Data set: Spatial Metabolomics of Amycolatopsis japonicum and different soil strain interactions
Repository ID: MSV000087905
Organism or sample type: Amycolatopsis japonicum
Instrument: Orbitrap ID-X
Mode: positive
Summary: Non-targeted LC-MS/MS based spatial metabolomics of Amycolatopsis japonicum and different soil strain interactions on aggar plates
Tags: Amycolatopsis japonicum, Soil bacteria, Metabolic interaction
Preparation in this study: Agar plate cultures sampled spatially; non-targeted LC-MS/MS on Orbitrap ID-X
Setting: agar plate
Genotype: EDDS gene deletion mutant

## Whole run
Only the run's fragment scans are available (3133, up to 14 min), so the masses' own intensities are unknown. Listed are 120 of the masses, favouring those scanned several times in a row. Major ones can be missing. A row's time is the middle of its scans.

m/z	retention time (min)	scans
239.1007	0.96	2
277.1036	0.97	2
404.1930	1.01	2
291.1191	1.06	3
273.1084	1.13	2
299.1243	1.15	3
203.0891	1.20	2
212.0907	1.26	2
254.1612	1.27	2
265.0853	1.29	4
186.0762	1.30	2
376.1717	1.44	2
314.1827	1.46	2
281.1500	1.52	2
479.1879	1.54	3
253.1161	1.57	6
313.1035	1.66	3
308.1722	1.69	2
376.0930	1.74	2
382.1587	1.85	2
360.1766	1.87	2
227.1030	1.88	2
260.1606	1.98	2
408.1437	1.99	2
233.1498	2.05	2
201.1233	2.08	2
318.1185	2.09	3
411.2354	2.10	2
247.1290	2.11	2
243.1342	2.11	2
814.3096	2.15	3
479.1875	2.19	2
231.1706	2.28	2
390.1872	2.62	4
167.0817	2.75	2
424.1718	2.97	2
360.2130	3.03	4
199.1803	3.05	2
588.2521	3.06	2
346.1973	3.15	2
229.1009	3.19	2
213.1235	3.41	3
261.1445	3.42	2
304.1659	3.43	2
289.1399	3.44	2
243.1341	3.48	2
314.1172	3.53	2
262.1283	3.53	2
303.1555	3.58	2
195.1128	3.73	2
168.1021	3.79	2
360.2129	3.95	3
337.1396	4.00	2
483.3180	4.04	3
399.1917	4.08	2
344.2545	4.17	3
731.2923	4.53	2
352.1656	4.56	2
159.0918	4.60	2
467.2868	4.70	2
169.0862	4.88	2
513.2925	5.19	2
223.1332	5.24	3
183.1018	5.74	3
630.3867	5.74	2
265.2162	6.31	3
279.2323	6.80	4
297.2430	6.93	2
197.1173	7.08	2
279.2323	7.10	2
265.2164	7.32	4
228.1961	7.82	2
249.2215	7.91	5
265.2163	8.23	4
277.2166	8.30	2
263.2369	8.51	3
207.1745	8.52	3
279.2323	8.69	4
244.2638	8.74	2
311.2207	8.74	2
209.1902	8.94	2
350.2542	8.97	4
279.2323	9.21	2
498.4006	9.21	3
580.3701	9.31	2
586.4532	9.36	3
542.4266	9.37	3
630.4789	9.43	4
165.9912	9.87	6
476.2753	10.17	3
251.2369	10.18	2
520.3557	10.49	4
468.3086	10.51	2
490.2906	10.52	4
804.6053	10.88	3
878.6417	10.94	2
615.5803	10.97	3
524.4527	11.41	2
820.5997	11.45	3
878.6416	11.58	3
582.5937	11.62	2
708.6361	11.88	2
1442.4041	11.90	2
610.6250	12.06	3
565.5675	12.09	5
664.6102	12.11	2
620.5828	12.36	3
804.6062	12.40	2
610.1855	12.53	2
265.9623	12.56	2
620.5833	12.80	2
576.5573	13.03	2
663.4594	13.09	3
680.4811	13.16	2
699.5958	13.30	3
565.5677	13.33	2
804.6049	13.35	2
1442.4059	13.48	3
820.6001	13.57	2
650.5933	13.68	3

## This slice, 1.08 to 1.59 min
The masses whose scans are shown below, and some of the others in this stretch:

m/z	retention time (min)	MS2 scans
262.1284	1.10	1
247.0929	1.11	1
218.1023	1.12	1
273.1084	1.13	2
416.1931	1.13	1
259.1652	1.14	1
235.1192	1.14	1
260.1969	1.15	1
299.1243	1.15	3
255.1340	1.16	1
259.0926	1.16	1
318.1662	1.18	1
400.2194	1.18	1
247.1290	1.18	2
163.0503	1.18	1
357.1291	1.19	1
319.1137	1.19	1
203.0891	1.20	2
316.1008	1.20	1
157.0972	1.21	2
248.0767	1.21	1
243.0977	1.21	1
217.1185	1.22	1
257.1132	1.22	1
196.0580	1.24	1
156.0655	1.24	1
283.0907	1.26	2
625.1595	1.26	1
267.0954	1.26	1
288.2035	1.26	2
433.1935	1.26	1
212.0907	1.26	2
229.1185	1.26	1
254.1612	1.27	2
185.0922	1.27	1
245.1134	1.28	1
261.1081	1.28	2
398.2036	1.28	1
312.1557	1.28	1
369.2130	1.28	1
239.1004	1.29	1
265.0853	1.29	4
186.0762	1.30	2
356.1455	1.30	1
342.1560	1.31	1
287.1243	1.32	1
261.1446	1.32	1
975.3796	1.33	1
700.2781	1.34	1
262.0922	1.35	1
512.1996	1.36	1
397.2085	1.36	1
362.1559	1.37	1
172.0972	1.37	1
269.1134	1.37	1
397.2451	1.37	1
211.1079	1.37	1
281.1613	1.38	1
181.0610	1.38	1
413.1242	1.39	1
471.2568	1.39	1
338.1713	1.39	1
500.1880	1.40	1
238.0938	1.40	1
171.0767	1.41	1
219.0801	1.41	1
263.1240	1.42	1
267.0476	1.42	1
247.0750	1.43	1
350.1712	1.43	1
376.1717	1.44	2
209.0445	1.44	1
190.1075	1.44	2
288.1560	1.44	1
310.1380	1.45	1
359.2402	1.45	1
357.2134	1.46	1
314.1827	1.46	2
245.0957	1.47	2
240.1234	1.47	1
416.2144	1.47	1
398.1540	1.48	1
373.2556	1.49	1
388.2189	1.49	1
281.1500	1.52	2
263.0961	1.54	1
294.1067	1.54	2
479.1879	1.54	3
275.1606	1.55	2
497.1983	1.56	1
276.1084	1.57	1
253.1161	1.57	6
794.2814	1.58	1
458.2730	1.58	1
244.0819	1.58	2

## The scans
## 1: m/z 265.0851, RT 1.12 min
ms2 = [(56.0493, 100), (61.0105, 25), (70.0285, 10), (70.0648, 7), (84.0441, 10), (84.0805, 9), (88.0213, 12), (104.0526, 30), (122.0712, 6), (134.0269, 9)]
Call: Tentatively CSCCC(NC(=O)CC(N)C(=O)O)C(=O)O (C9H16N2O5S, [M+H]+). This scan alone may not settle the call.
Chance of each structure for C9H16N2O5S [M+H]+:
  CSCCC(NC(=O)CC(N)C(=O)O)C(=O)O: 0.58
  Asp-Met, CSCCC(NC(=O)C(N)CC(=O)O)C(=O)O: 0.03
  none of these: 0.39
Peak formulas, by exact mass:
  56.0493 C3H6N+
  61.0105 C2H5S+
  70.0285 C3H4NO+ loss of C6H13NO4S
  70.0648 C4H8N+ loss of C5H9NO5S
  84.0441 C4H6NO+ loss of C5H11NO4S
  84.0805 C5H10N+ loss of C4H7NO5S
  88.0213 C3H6NS+ loss of C6H11NO5
  104.0526 C4H10NS+ loss of C5H7NO5
  134.0269 C4H8NO2S+ loss of C5H9NO3

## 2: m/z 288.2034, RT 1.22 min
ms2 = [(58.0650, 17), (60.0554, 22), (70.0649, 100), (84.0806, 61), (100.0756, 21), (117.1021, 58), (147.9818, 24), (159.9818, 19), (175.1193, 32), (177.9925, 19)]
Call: C12H26N5O3+; most likely C12H25N5O3 as [M+H]+. No structure assigned.
Peak formulas, by exact mass:
  58.0650 C3H8N+
  70.0649 C4H8N+
  84.0806 C5H10N+
  100.0756 C5H10NO+ loss of C7H16N4O2
  117.1021 C5H13N2O+ loss of C7H13N3O2
  175.1193 C6H15N4O2+ loss of C6H11NO

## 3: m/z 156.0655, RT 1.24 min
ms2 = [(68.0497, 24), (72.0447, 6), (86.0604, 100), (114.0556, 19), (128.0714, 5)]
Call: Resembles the [M+H-H2O]+ spectrum of Alaremycin 2 (CC(=O)NC(C)C(=O)CCC(=O)O, m/z 170.0812); the precursor differs by -CH2. Ion formula C7H10NO3+. The link is tentative.
Peak formulas, by exact mass:
  68.0497 C4H6N+ loss of C3H4O3
  72.0447 C3H6NO+ loss of C4H4O2
  86.0604 C4H8NO+ loss of C3H2O2
  114.0556 C5H8NO2+ loss of C2H2O
  128.0714 C6H10NO2+ loss of CO

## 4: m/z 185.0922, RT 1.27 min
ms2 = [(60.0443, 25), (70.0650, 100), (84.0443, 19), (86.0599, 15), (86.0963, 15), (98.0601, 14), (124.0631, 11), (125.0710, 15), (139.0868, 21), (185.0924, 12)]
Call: Ion formula C8H13N2O3+; adduct and structure open.
Peak formulas, by exact mass:
  60.0443 C2H6NO+ loss of C6H7NO2
  70.0650 C4H8N+ loss of C4H5NO3
  84.0443 C4H6NO+ loss of C4H7NO2
  86.0599 C4H8NO+ loss of C4H5NO2
  86.0963 C5H12N+ loss of C3HNO3
  98.0601 C5H8NO+ loss of C3H5NO2
  124.0631 C6H8N2O+•
  125.0710 C6H9N2O+ loss of C2H4O2
  139.0868 C7H11N2O+ loss of CH2O2
  185.0924 C8H13N2O3+ precursor

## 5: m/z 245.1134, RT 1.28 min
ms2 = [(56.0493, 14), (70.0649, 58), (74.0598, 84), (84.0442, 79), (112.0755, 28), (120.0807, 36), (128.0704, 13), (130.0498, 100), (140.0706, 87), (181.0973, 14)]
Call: Ion formula C10H17N2O5+; adduct and structure open.
Peak formulas, by exact mass:
  56.0493 C3H6N+ loss of C7H11NO5
  70.0649 C4H8N+ loss of C6H9NO5
  74.0598 C3H8NO+ loss of C7H9NO4
  84.0442 C4H6NO+ loss of C6H11NO4
  112.0755 C6H10NO+ loss of C4H7NO4
  120.0807 C8H10N+ loss of C2H7NO5
  128.0704 C6H10NO2+ loss of C4H7NO3
  130.0498 C5H8NO3+ loss of C5H9NO2
  140.0706 C7H10NO2+ loss of C3H7NO3
  181.0973 C9H13N2O2+ loss of CH2O2 + H2O

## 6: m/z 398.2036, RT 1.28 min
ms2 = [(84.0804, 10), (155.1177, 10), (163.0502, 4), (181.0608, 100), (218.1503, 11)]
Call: Small ions: 155.1177 C8H15N2O+, 84.0804 C5H10N+. Tentative formulas, best first: C17H28N5O6+ 0.39. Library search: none.

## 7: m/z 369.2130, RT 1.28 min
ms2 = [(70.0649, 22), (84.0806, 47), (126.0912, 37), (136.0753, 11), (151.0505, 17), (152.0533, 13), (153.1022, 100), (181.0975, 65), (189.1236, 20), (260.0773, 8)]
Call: Small ions: 153.1022 C8H13N2O+, 136.0753 C8H10NO+, 126.0912 C7H12NO+, 84.0806 C5H10N+, 70.0649 C4H8N+. Tentative formulas, best first: C17H29N4O5+ 0.14. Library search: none.

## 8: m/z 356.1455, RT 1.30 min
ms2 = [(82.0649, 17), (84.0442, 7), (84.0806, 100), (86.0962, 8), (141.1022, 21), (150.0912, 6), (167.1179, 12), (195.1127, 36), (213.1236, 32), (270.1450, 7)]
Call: Tentative composition C15H22N3O7+. Another ion of the same compound would help confirm this.
Peak formulas, by exact mass:
  82.0649 C5H8N+
  84.0442 C4H6NO+
  84.0806 C5H10N+
  86.0962 C5H12N+
  141.1022 C7H13N2O+
  150.0912 C9H12NO+
  167.1179 C9H15N2O+ loss of C6H7NO6
  195.1127 C10H15N2O2+ loss of C5H7NO5
  213.1236 C10H17N2O3+ loss of C5H5NO4
  270.1450 C12H20N3O4+ loss of C3H2O3

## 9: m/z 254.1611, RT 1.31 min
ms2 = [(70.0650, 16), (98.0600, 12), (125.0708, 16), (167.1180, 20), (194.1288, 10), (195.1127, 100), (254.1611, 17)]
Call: Tentatively Verpacamide A, NC(N)=NCCCC1NC(=O)C2CCCN2C1=O or a related isomer (C11H19N5O2, [M+H]+). Likely class: Carboxylic acids and derivatives.
Peak formulas, by exact mass:
  70.0650 C4H8N+ loss of C7H12N4O2
  98.0600 C5H8NO+ loss of C6H12N4O
  125.0708 C6H9N2O+ loss of C5H11N3O
  167.1180 C9H15N2O+ loss of C2H5N3O
  194.1288 C10H16N3O+ loss of CH4N2O
  195.1127 C10H15N2O2+ loss of CH5N3
  254.1611 C11H20N5O2+ precursor

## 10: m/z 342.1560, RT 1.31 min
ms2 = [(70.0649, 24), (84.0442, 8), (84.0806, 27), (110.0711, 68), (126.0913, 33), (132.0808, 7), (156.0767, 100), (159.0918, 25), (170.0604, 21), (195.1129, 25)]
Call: Ion formula C17H20N5O3+; adduct and structure open.
Peak formulas, by exact mass:
  70.0649 C4H8N+
  84.0442 C4H6NO+
  84.0806 C5H10N+
  110.0711 C5H8N3+
  126.0913 C7H12NO+
  132.0808 C9H10N+
  156.0767 C6H10N3O2+ loss of C11H10N2O
  159.0918 C10H11N2+ loss of C7H9N3O3
  170.0604 C11H8NO+ loss of C6H12N4O2
  195.1129 C10H15N2O2+ loss of C7H5N3O

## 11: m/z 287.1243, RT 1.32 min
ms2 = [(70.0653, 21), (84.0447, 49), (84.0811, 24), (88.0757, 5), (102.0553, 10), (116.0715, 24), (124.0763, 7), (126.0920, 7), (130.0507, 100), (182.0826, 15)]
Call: C12H19N2O6+; most likely C12H18N2O6 as [M+H]+. No structure assigned.
Chance of each structure for C12H18N2O6 [M+H]+:
  CC(=O)NC(CCC(=O)N1CCCC1C(=O)O)C(=O)O (in silico): 0.13
  none of these: 0.87
Peak formulas, by exact mass:
  70.0653 C4H8N+
  84.0447 C4H6NO+
  84.0811 C5H10N+
  88.0757 C4H10NO+ loss of C8H9NO5
  102.0553 C4H8NO2+ loss of C8H11NO4
  124.0763 C7H10NO+ loss of C5H9NO5
  126.0920 C7H12NO+ loss of C5H7NO5
  130.0507 C5H8NO3+ loss of C7H11NO3

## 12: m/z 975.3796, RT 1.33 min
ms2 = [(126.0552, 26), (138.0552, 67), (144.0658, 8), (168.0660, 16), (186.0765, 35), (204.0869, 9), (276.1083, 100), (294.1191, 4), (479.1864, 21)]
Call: Tentatively CC(=O)NC1C(O)OC(CO)C(OC2OC(CO)C(OC3OC(CO)C(OC4OC(CO)C(O)C(OC(C)C(=O)O)C4NC(C)=O)C(O)C3NC(C)=O)C(OC(C)C(=O)O)C2NC(C)=O)C1O or a related isomer (C38H62N4O25, [M+H]+). Likely class: Organooxygen compounds.
Chance of each structure for C38H62N4O25 [M+H]+:
  CC(=O)NC1C(O)OC(CO)C(OC2OC(CO)C(OC3OC(CO)C(OC4OC(CO)C(O)C(OC(C)C(=O)O)C4NC(C)=O)C(O)C3NC(C)=O)C(OC(C)C(=O)O)C2NC(C)=O)C1O: 0.31
  opyranose, CC(=O)NC1C(OC2C(CO)OC(OC3C(CO)OC(OC4C(CO)OC(O)C(NC(C)=O)C4OC(C)C(=O)O)C(NC(C)=O)C3O)C(NC(C)=O)C2OC(C)C(=O)O)OC(CO)C(O)C1O: 0.20
  CC(=O)NC1C(O)OC(CO)C(OC2OC(CO)C(OC3OC(CO)C(OC4OC(CO)C(O)C(OC(=O)C(C)O)C4NC(C)=O)C(O)C3NC(C)=O)C(OC(=O)C(C)O)C2NC(C)=O)C1O: 0.09
  none of these: 0.40
Peak formulas, by exact mass:
  126.0552 C6H8NO2+
  138.0552 C7H8NO2+
  144.0658 C6H10NO3+
  168.0660 C8H10NO3+
  186.0765 C8H12NO4+
  204.0869 C8H14NO5+
  276.1083 C11H18NO7+
  294.1191 C11H20NO8+

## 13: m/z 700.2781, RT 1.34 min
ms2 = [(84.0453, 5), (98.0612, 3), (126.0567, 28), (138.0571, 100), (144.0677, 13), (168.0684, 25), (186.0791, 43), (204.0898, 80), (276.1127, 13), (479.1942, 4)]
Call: Ion formula C27H46N3O18+; adduct and structure open.
Peak formulas, by exact mass:
  84.0453 C4H6NO+
  144.0677 C9H8N2+•
  168.0684 C11H8N2+•
  186.0791 C11H10N2O+•
  204.0898 C11H12N2O2+•
  276.1127 C17H14N3O+

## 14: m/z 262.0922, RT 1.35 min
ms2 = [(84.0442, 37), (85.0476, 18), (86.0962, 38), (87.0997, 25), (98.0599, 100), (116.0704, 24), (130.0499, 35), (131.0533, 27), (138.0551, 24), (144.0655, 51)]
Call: Likely 2-(3-carboxypropanoylamino)hexanedioic acid, O=C(O)CCCC(NC(=O)CCC(=O)O)C(=O)O (C10H15NO7, [M+H]+).
Chance of each structure for C10H15NO7 [M+H]+:
  2-(3-carboxypropanoylamino)hexanedioic acid, O=C(O)CCCC(NC(=O)CCC(=O)O)C(=O)O: 0.71
  none of these: 0.29
Peak formulas, by exact mass:
  84.0442 C4H6NO+ loss of C6H10O6
  86.0962 C5H12N+ loss of C5H4O7
  98.0599 C5H8NO+ loss of C5H8O6
  116.0704 C5H10NO2+ loss of C5H6O5
  130.0499 C5H8NO3+ loss of C5H8O4
  138.0551 C7H8NO2+ loss of C3H8O5
  144.0655 C6H10NO3+ loss of C4H6O4

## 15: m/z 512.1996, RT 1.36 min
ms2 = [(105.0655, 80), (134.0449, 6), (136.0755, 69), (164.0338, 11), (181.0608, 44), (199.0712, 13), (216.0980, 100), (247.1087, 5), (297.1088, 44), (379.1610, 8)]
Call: C21H30N5O10+; most likely C21H29N5O10 as [M+H]+. No structure assigned.
Chance of each structure for C21H29N5O10 [M+H]+:
  NC(=O)CCC(NC(=O)C(N)CO)C(=O)NC(Cc1ccc(O)cc1)C(=O)NC(CC(=O)O)C(=O)O (in silico): 0.19
  none of these: 0.81
Peak formulas, by exact mass:
  105.0655 C3H9N2O2+
  134.0449 C4H8NO4+
  136.0755 C8H10NO+
  164.0338 C8H6NO3+
  181.0608 C8H9N2O3+
  199.0712 C8H11N2O4+
  216.0980 C8H14N3O4+
  297.1088 C13H17N2O6+
  379.1610 C17H23N4O6+ loss of C4H7NO4

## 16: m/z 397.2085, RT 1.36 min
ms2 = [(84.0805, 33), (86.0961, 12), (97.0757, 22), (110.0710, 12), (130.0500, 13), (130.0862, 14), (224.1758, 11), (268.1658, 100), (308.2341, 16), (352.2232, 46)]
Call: Tentative composition C18H29N4O6+.
Peak formulas, by exact mass:
  84.0805 C5H10N+
  86.0961 C5H12N+
  97.0757 C5H9N2+
  110.0710 C5H8N3+
  130.0500 C5H8NO3+
  130.0862 C6H12NO2+
  224.1758 C12H22N3O+ loss of C6H7NO5
  268.1658 C13H22N3O3+ loss of C5H7NO3

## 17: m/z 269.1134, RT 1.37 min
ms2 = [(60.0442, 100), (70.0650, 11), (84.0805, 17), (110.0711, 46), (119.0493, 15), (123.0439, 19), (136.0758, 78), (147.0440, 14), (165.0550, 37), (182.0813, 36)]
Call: [M+H]+ of C12H16N2O5; probably Ser-Tyr, NC(CO)C(=O)NC(Cc1ccc(O)cc1)C(=O)O or a near isomer.
Peak formulas, by exact mass:
  60.0442 C2H6NO+
  70.0650 C4H8N+ loss of C8H9NO5
  84.0805 C5H10N+ loss of C7H7NO5
  119.0493 C8H7O+ loss of C4H10N2O4
  123.0439 C7H7O2+ loss of C5H10N2O3
  136.0758 C8H10NO+ loss of C4H7NO4
  147.0440 C9H7O2+ loss of C3H10N2O3
  165.0550 C9H9O3+ loss of C3H8N2O2
  182.0813 C9H12NO3+ loss of C3H5NO2

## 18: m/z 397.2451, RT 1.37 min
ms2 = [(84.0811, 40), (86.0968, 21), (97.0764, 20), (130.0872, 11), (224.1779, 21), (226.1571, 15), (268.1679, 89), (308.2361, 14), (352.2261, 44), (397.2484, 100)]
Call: Small ions: 97.0764 C5H9N2+, 86.0968 C5H12N+, 84.0811 C5H10N+. No formula scored well. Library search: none.

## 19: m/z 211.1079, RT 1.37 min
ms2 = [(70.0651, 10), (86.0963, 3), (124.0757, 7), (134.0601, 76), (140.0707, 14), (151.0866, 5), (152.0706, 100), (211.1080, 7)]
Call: Tentatively CC(=O)NCc1c(CO)cnc(C)c1O (C10H14N2O3, [M+H]+).
Chance of each structure for C10H14N2O3 [M+H]+:
  CC(=O)NCc1c(CO)cnc(C)c1O: 0.64
  CC(=O)NCc1c(C)cc(C)n(O)c1=O: 0.04
  CC(=O)OCc1cnc(C)c(O)c1CN: 0.04
  none of these: 0.28
Peak formulas, by exact mass:
  70.0651 C4H8N+ loss of C6H7NO3
  124.0757 C7H10NO+ loss of C3H5NO2
  134.0601 C8H8NO+ loss of C2H7NO2
  140.0707 C7H10NO2+ loss of C3H5NO
  151.0866 C8H11N2O+ loss of C2H4O2
  152.0706 C8H10NO2+ loss of C2H5NO
  211.1080 C10H15N2O3+ precursor

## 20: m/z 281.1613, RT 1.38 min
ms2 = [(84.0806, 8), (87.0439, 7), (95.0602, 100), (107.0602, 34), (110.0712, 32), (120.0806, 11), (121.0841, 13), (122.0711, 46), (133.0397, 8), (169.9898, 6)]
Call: C13H21N4O3+; most likely C13H20N4O3 as [M+H]+. No structure assigned. Likely class: Carboxylic acids and derivatives.
Peak formulas, by exact mass:
  84.0806 C5H10N+ loss of C8H11N3O3
  87.0439 C4H7O2+ loss of C9H14N4O
  95.0602 C5H7N2+ loss of C8H14N2O3
  107.0602 C6H7N2+ loss of C7H14N2O3
  110.0712 C5H8N3+ loss of C8H13NO3
  120.0806 C8H10N+ loss of C5H11N3O3
  122.0711 C6H8N3+ loss of C7H13NO3
  133.0397 C7H5N2O+ loss of C6H16N2O2

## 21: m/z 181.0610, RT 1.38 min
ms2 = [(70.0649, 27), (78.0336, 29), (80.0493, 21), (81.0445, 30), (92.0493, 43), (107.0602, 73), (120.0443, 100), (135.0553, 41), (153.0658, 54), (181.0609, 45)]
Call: Ion formula C8H9N2O3+; adduct and structure open.
Peak formulas, by exact mass:
  78.0336 C5H4N+ loss of C3H5NO3
  80.0493 C5H6N+ loss of C3H3NO3
  81.0445 C4H5N2+ loss of C4H4O3
  92.0493 C6H6N+ loss of C2H3NO3
  107.0602 C6H7N2+ loss of C2H2O3
  120.0443 C7H6NO+ loss of CH3NO2
  135.0553 C7H7N2O+ loss of CH2O2
  153.0658 C7H9N2O2+ loss of CO
  181.0609 C8H9N2O3+ precursor

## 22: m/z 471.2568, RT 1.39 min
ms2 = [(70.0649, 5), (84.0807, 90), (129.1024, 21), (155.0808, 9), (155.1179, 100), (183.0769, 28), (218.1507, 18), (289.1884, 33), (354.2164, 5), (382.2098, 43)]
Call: Small ions: 155.1179 C8H15N2O+, 129.1024 C6H13N2O+, 84.0807 C5H10N+, 70.0649 C4H8N+. No formula scored well. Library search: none.

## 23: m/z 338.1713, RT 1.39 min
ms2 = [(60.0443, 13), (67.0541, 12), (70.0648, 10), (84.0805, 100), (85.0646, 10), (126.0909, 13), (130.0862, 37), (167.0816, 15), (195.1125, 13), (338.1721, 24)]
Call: Tentative composition C16H24N3O5+.
Peak formulas, by exact mass:
  60.0443 C2H6NO+
  67.0541 C5H7+
  70.0648 C4H8N+
  84.0805 C5H10N+
  85.0646 C5H9O+
  126.0909 C7H12NO+
  130.0862 C6H12NO2+
  167.0816 C8H11N2O2+ loss of C8H13NO3
  195.1125 C10H15N2O2+ loss of C6H9NO3
  338.1721 C16H24N3O5+ precursor

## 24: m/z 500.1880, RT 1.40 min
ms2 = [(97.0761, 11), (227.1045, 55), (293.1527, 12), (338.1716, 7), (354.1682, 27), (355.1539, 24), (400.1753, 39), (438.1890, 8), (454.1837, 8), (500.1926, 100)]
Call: Small ions: 97.0761 C5H9N2+. Tentative formulas, best first: C24H31NNaO9+ 0.10. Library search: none.

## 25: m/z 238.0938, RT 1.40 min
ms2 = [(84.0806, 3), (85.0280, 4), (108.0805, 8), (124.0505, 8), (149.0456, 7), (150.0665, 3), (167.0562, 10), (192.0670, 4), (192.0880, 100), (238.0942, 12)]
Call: C9H12N5O3+; most likely C9H11N5O3 as [M+H]+. No structure assigned.
Peak formulas, by exact mass:
  85.0280 C4H5O2+ loss of C5H7N5O
  108.0805 C7H10N+ loss of C2H2N4O3
  124.0505 C5H6N3O+ loss of C4H6N2O2
  149.0456 C6H5N4O+ loss of C3H7NO2
  167.0562 C6H7N4O2+ loss of C3H5NO
  192.0880 C8H10N5O+ loss of CH2O2
  238.0942 C9H12N5O3+ precursor

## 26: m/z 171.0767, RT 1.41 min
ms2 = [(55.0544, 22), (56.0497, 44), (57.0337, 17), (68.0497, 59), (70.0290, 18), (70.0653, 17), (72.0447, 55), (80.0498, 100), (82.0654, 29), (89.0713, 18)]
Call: Ion formula C7H11N2O3+; adduct and structure open. May be an in-source fragment.
Peak formulas, by exact mass:
  55.0544 C4H7+ loss of C3H4N2O3
  56.0497 C3H6N+ loss of C4H5NO3
  57.0337 C3H5O+ loss of C4H6N2O2
  68.0497 C4H6N+ loss of C3H5NO3
  70.0290 C3H4NO+ loss of C4H7NO2
  70.0653 C4H8N+ loss of C3H3NO3
  72.0447 C3H6NO+ loss of C4H5NO2
  80.0498 C5H6N+ loss of C2H5NO3
  82.0654 C5H8N+ loss of C2H3NO3
  89.0713 C3H9N2O+ loss of C4H2O2

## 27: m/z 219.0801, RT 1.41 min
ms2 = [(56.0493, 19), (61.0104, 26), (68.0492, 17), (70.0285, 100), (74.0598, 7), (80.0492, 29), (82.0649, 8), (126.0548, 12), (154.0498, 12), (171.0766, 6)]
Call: C8H15N2O3S+; most likely C8H14N2O3S as [M+H]+. No structure assigned.
Chance of each structure for C8H14N2O3S [M+H]+:
  C=C(N)C(=O)NC(CCSC)C(=O)O (in silico): 0.20
  none of these: 0.80
Peak formulas, by exact mass:
  56.0493 C3H6N+ loss of C5H9NO3S
  61.0104 C2H5S+ loss of C6H10N2O3
  68.0492 C4H6N+ loss of C4H9NO3S
  70.0285 C3H4NO+ loss of C5H11NO2S
  74.0598 C3H8NO+ loss of C5H7NO2S
  80.0492 C5H6N+ loss of C3H9NO3S
  82.0649 C5H8N+ loss of C3H7NO3S
  126.0548 C6H8NO2+ loss of C2H7NOS
  154.0498 C7H8NO3+
  171.0766 C7H11N2O3+ loss of CH4S

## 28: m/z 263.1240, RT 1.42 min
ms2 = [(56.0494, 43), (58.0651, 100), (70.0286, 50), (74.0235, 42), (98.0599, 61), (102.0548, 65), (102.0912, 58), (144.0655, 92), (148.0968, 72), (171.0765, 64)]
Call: C10H19N2O6+; most likely C10H18N2O6 as [M+H]+. No structure assigned.
Peak formulas, by exact mass:
  56.0494 C3H6N+
  58.0651 C3H8N+
  70.0286 C3H4NO+ loss of C7H15NO5
  74.0235 C2H4NO2+ loss of C8H15NO4
  98.0599 C5H8NO+ loss of C5H11NO5
  102.0548 C4H8NO2+ loss of C6H11NO4
  102.0912 C5H12NO+ loss of C5H7NO5
  144.0655 C6H10NO3+ loss of C4H9NO3
  148.0968 C6H14NO3+ loss of C4H5NO3
  171.0765 C7H11N2O3+ loss of C3H8O3

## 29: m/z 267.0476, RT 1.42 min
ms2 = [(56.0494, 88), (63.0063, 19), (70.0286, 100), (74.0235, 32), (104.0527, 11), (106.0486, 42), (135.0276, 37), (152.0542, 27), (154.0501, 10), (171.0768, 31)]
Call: Tentative composition C10H12NaO7+. Another ion of the same compound would help confirm this. Some main peaks are unassigned, so the spectrum may be mixed.

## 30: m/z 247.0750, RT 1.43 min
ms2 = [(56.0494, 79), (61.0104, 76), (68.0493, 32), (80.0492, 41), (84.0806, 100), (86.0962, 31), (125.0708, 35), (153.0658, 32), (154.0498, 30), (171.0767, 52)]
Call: C9H15N2O4S+; most likely C9H14N2O4S as [M+H]+. No structure assigned.
Chance of each structure:
  C=C(NC(=O)C(CCSC)NC=O)C(=O)O as [M+H]+ (in silico): 0.08
  C=C(NC=O)C(=O)NC(CCSC)C(=O)O as [M+H]+ (in silico): 0.06
  CSCCC(NC=O)C(=O)NC(CO)C(=O)O as [M+H-H2O]+: 0.04
  Asp-Met, CSCCC(NC(=O)C(N)CC(=O)O)C(=O)O as [M+H-H2O]+: 0.04
  none of these: 0.78
Peak formulas, by exact mass:
  56.0494 C3H6N+ loss of C6H9NO4S
  61.0104 C2H5S+ loss of C7H10N2O4
  68.0493 C4H6N+ loss of C5H9NO4S
  80.0492 C5H6N+ loss of C4H9NO4S
  84.0806 C5H10N+ loss of C4H5NO4S
  86.0962 C5H12N+ loss of C4H3NO4S
  125.0708 C6H9N2O+ loss of C3H6O3S
  153.0658 C7H9N2O2+ loss of C2H6O2S
  154.0498 C7H8NO3+ loss of C2H7NOS
  171.0767 C7H11N2O3+ loss of C2H4OS

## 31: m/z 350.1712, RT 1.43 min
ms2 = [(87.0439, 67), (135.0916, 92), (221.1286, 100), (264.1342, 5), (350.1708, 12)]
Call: Tentative composition C17H24N3O5+. Another ion of the same compound would help confirm this.
Peak formulas, by exact mass:
  87.0439 C4H7O2+
  135.0916 C8H11N2+
  221.1286 C12H17N2O2+ loss of C5H7NO3
  264.1342 C13H18N3O3+ loss of C4H6O2
  350.1708 C17H24N3O5+ precursor

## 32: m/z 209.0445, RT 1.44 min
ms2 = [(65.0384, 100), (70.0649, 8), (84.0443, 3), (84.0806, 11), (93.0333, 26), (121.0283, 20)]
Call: Level 4: C10H9O5+.
Peak formulas, by exact mass:
  65.0384 C5H5+ loss of C5H4O5
  93.0333 C6H5O+ loss of C4H4O4
  121.0283 C7H5O2+ loss of C3H4O3

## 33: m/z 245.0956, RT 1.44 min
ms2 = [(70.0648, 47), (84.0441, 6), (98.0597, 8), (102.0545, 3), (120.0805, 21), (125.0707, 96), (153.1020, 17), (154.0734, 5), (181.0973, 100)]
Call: Tentatively Cyclo(L-Pro-OMet), C[S+]([O-])CCC1NC(=O)C2CCCN2C1=O or a related isomer (C10H16N2O3S, [M+H]+).
Peak formulas, by exact mass:
  70.0648 C4H8N+ loss of C6H9NO3S
  84.0441 C4H6NO+ loss of C6H11NO2S
  98.0597 C5H8NO+ loss of C5H9NO2S
  120.0805 C8H10N+ loss of C2H7NO3S
  125.0707 C6H9N2O+ loss of C4H8O2S
  153.1020 C8H13N2O+ loss of C2H4O2S
  181.0973 C9H13N2O2+ loss of CH4OS

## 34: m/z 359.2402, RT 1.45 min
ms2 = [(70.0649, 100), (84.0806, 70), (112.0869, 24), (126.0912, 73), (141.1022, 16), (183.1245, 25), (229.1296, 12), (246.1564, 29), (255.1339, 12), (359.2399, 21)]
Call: C15H31N6O4+; most likely C15H30N6O4 as [M+H]+. No structure assigned. Likely class: Polypeptides.
Peak formulas, by exact mass:
  70.0649 C4H8N+
  84.0806 C5H10N+
  112.0869 C5H10N3+
  126.0912 C7H12NO+
  141.1022 C7H13N2O+
  183.1245 C8H15N4O+ loss of C7H16N2O3
  229.1296 C9H17N4O3+ loss of C6H14N2O
  246.1564 C9H20N5O3+ loss of C6H11NO
  255.1339 C12H19N2O4+ loss of C3H12N4
  359.2399 C15H31N6O4+ precursor

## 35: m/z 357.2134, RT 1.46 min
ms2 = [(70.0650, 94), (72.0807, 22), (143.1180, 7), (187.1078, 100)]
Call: C16H29N4O5+; most likely C16H28N4O5 as [M+H]+. No structure assigned. Likely class: Polypeptides.
Chance of each structure for C16H28N4O5 [M+H]+:
  CC(NC(=O)C1CCCN1C(=O)C(C)NC(=O)C(N)C(C)C)C(=O)O: 0.48
  CC(N)C(=O)NC(C(=O)N1CCCC1C(=O)NC(C)C(=O)O)C(C)C: 0.15
  none of these: 0.37
Peak formulas, by exact mass:
  70.0650 C4H8N+
  72.0807 C4H10N+
  143.1180 C7H15N2O+
  187.1078 C8H15N2O3+ loss of C8H14N2O2

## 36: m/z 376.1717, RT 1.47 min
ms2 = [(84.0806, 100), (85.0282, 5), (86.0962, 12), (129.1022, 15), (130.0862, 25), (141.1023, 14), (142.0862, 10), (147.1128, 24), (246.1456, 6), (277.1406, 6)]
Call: C15H26N3O8+; most likely C15H25N3O8 as [M+H]+. No structure assigned.
Peak formulas, by exact mass:
  84.0806 C5H10N+
  85.0282 C4H5O2+
  86.0962 C5H12N+
  129.1022 C6H13N2O+
  130.0862 C6H12NO2+
  141.1023 C7H13N2O+
  142.0862 C7H12NO2+
  147.1128 C6H15N2O2+

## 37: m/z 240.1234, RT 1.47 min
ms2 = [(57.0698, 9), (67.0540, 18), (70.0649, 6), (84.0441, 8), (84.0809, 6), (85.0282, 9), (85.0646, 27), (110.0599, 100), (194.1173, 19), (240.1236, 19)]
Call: C12H18NO4+; most likely C12H17NO4 as [M+H]+. No structure assigned.
Peak formulas, by exact mass:
  57.0698 C4H9+ loss of C8H9NO4
  67.0540 C5H7+ loss of C7H11NO4
  70.0649 C4H8N+ loss of C8H10O4
  84.0441 C4H6NO+ loss of C8H12O3
  84.0809 C5H10N+ loss of C7H8O4
  85.0282 C4H5O2+ loss of C8H13NO2
  85.0646 C5H9O+ loss of C7H9NO3
  110.0599 C6H8NO+ loss of C6H10O3
  194.1173 C11H16NO2+ loss of CH2O2
  240.1236 C12H18NO4+ precursor

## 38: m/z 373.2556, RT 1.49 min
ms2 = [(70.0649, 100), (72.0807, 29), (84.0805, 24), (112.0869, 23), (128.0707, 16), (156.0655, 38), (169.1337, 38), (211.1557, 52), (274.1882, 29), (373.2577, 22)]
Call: C16H33N6O4+; most likely C16H32N6O4 as [M+H]+. No structure assigned.
Chance of each structure for C16H32N6O4 [M+H]+:
  Arg-Val-Val, CC(C)C(NC(=O)C(NC(=O)C(N)CCCN=C(N)N)C(C)C)C(=O)O: 0.50
  none of these: 0.50
Peak formulas, by exact mass:
  70.0649 C4H8N+
  72.0807 C4H10N+
  84.0805 C5H10N+
  112.0869 C5H10N3+
  128.0707 C6H10NO2+
  156.0655 C7H10NO3+
  169.1337 C9H17N2O+
  211.1557 C10H19N4O+ loss of C6H14N2O3
  373.2577 C16H33N6O4+ precursor

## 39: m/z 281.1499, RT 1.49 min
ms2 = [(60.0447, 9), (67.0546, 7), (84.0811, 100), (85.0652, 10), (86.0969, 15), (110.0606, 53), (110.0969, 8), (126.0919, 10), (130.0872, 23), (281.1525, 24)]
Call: C14H21N2O4+; most likely C14H20N2O4 as [M+H]+. No structure assigned.
Chance of each structure for C14H20N2O4 [M+H]+:
  CC(=O)NC(CCCCNc1ccc(O)cc1)C(=O)O (in silico): 0.11
  none of these: 0.89
Peak formulas, by exact mass:
  60.0447 C2H6NO+
  67.0546 C5H7+
  84.0811 C5H10N+ loss of C9H11NO4
  85.0652 C5H9O+ loss of C9H12N2O3
  86.0969 C5H12N+ loss of C9H9NO4
  110.0606 C6H8NO+ loss of C8H13NO3
  110.0969 C7H12N+ loss of C7H9NO4
  126.0919 C7H12NO+ loss of C7H9NO3
  281.1525 C14H21N2O4+ precursor

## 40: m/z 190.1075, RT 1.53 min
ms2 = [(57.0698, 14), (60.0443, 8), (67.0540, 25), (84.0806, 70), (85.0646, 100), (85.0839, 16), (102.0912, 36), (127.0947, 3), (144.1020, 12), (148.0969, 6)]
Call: Ion formula C8H16NO4+; adduct and structure open.
Peak formulas, by exact mass:
  57.0698 C4H9+ loss of C4H7NO4
  60.0443 C2H6NO+ loss of C6H10O3
  67.0540 C5H7+ loss of C3H9NO4
  84.0806 C5H10N+ loss of C3H6O4
  85.0646 C5H9O+ loss of C3H7NO3
  102.0912 C5H12NO+ loss of C3H4O3
  144.1020 C7H14NO2+ loss of CH2O2
  148.0969 C6H14NO3+ loss of C2H2O

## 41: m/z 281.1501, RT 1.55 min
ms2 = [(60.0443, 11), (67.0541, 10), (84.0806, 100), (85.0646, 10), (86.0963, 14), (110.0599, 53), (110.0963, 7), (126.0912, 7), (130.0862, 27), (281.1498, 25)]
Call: C14H21N2O4+; most likely C14H20N2O4 as [M+H]+. No structure assigned.
Chance of each structure for C14H20N2O4 [M+H]+:
  CC(=O)NC(CCCCNc1ccc(O)cc1)C(=O)O (in silico): 0.11
  none of these: 0.89
Peak formulas, by exact mass:
  60.0443 C2H6NO+
  67.0541 C5H7+
  84.0806 C5H10N+ loss of C9H11NO4
  85.0646 C5H9O+ loss of C9H12N2O3
  86.0963 C5H12N+ loss of C9H9NO4
  110.0599 C6H8NO+ loss of C8H13NO3
  110.0963 C7H12N+ loss of C7H9NO4
  126.0912 C7H12NO+ loss of C7H9NO3
  130.0862 C6H12NO2+ loss of C8H9NO2
  281.1498 C14H21N2O4+ precursor

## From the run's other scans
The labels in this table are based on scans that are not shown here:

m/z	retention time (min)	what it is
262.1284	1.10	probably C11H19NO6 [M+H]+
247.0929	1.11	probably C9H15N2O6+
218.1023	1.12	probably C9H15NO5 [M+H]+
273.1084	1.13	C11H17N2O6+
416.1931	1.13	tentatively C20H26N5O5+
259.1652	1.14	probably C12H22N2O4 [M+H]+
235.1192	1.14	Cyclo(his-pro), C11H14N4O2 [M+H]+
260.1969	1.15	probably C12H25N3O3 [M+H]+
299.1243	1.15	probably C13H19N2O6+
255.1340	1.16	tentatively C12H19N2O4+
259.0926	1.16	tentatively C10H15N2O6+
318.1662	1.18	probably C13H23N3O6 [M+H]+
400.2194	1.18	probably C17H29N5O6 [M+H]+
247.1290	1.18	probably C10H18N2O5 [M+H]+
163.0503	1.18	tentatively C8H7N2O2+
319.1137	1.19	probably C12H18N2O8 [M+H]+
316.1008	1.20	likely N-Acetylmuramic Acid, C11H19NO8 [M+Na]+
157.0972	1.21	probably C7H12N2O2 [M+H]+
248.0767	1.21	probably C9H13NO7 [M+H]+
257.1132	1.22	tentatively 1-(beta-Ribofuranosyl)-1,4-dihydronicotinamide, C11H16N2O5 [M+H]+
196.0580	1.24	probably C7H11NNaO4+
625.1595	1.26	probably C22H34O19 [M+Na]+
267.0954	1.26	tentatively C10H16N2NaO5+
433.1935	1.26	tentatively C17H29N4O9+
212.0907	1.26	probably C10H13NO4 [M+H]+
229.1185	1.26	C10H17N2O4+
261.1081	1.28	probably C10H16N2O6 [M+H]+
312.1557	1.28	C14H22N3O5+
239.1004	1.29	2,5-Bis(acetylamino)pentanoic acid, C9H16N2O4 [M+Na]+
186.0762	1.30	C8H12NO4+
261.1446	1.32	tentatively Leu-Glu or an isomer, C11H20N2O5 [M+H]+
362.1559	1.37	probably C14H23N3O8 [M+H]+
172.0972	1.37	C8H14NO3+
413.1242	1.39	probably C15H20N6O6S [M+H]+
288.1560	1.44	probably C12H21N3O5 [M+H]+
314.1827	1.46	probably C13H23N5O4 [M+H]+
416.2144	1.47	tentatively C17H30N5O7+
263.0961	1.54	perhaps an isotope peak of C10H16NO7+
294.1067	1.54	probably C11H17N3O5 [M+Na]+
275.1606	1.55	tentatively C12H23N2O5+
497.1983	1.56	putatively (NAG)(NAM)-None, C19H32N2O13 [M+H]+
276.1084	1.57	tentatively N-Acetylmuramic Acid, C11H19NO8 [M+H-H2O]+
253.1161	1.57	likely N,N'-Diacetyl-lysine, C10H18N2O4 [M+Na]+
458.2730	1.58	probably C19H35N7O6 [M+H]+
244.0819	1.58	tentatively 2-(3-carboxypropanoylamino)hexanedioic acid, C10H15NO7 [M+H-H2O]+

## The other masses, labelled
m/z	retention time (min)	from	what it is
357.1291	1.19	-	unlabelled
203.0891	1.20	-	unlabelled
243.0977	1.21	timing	probably [M+H-H2O]+ of the molecule that gives 261.1081 (C10H16N2O6)
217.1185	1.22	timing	probably [M+H]+ of the molecule that gives 239.1004 (2,5-Bis(acetylamino)pentanoic acid)
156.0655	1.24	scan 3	C7H10NO3+
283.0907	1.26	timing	probably [M+Na]+ of the molecule that gives 261.1081 (C10H16N2O6)
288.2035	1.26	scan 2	probably C12H25N5O3 [M+H]+
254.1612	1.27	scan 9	tentatively Verpacamide A or an isomer, C11H19N5O2 [M+H]+
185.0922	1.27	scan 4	C8H13N2O3+
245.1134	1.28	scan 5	C10H17N2O5+
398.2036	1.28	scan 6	unlabelled
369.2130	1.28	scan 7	unlabelled
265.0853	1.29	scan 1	tentatively CSCCC(NC(=O)CC(N)C(=O)O)C(=O)O, C9H16N2O5S [M+H]+
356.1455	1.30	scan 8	tentatively C15H22N3O7+
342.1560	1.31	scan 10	C17H20N5O3+
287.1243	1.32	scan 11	probably C12H18N2O6 [M+H]+
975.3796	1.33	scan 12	tentatively CC(=O)NC1C(O)OC(CO)C(OC2OC(CO)C(OC3OC(CO)C(OC4OC(CO)C(O)C(OC(C)C(=O)O)C4NC(C)=O)C(O)C3NC(C)=O)C(OC(C)C(=O)O)C2NC(C)=O)C1O or an isomer, C38H62N4O25 [M+H]+
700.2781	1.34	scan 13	C27H46N3O18+
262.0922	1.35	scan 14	likely 2-(3-carboxypropanoylamino)hexanedioic acid, C10H15NO7 [M+H]+
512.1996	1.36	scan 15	probably C21H29N5O10 [M+H]+
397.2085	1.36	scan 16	tentatively C18H29N4O6+
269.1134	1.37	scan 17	likely Ser-Tyr or an isomer, C12H16N2O5 [M+H]+
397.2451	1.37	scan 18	unlabelled
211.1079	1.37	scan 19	tentatively CC(=O)NCc1c(CO)cnc(C)c1O, C10H14N2O3 [M+H]+
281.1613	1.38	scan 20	probably C13H20N4O3 [M+H]+
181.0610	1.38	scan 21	C8H9N2O3+
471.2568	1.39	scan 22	unlabelled
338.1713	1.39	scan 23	tentatively C16H24N3O5+
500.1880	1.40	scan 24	unlabelled
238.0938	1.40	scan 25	probably C9H11N5O3 [M+H]+
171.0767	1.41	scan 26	C7H11N2O3+
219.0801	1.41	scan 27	probably C8H14N2O3S [M+H]+
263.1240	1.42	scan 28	probably C10H18N2O6 [M+H]+
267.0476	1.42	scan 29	tentatively C10H12NaO7+ (the spectrum may be mixed)
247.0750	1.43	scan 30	probably C9H14N2O4S [M+H]+
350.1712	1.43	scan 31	tentatively C17H24N3O5+
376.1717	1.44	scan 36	probably C15H25N3O8 [M+H]+
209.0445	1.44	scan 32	C10H9O5+
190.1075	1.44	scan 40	C8H16NO4+
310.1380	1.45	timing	probably [M+Na]+ of the molecule that gives 288.1560 (C12H21N3O5)
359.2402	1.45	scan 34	probably C15H30N6O4 [M+H]+
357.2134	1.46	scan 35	probably C16H28N4O5 [M+H]+
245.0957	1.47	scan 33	tentatively Cyclo(L-Pro-OMet) or an isomer, C10H16N2O3S [M+H]+
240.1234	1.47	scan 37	probably C12H17NO4 [M+H]+
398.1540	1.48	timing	probably [M+Na]+ of the molecule that gives 376.1717 (C15H25N3O8)
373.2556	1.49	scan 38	probably C16H32N6O4 [M+H]+
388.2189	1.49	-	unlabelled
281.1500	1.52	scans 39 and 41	probably C14H20N2O4 [M+H]+
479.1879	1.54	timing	probably [M+H-H2O]+ of the molecule that gives 497.1983 (putatively (NAG)(NAM)-None)
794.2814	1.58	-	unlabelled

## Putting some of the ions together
- At 1.28 min, 3 masses probably come from one molecule, C10H16N2O6: 261.1081 [M+H]+, 283.0907 [M+Na]+ and 243.0977 [M+H-H2O]+.
- At 1.29 min, 2 masses probably come from one molecule, 2,5-Bis(acetylamino)pentanoic acid (C9H16N2O4): 239.1004 [M+Na]+ and 217.1185 [M+H]+.
- At 1.44 min, 2 masses probably come from one molecule, C15H25N3O8: 376.1717 [M+H]+ and 398.1540 [M+Na]+.
- At 1.44 min, 2 masses probably come from one molecule, C12H21N3O5: 288.1560 [M+H]+ and 310.1380 [M+Na]+.
- At 1.56 min, 2 masses probably come from one molecule, putatively (NAG)(NAM)-None (C19H32N2O13): 497.1983 [M+H]+ and 479.1879 [M+H-H2O]+.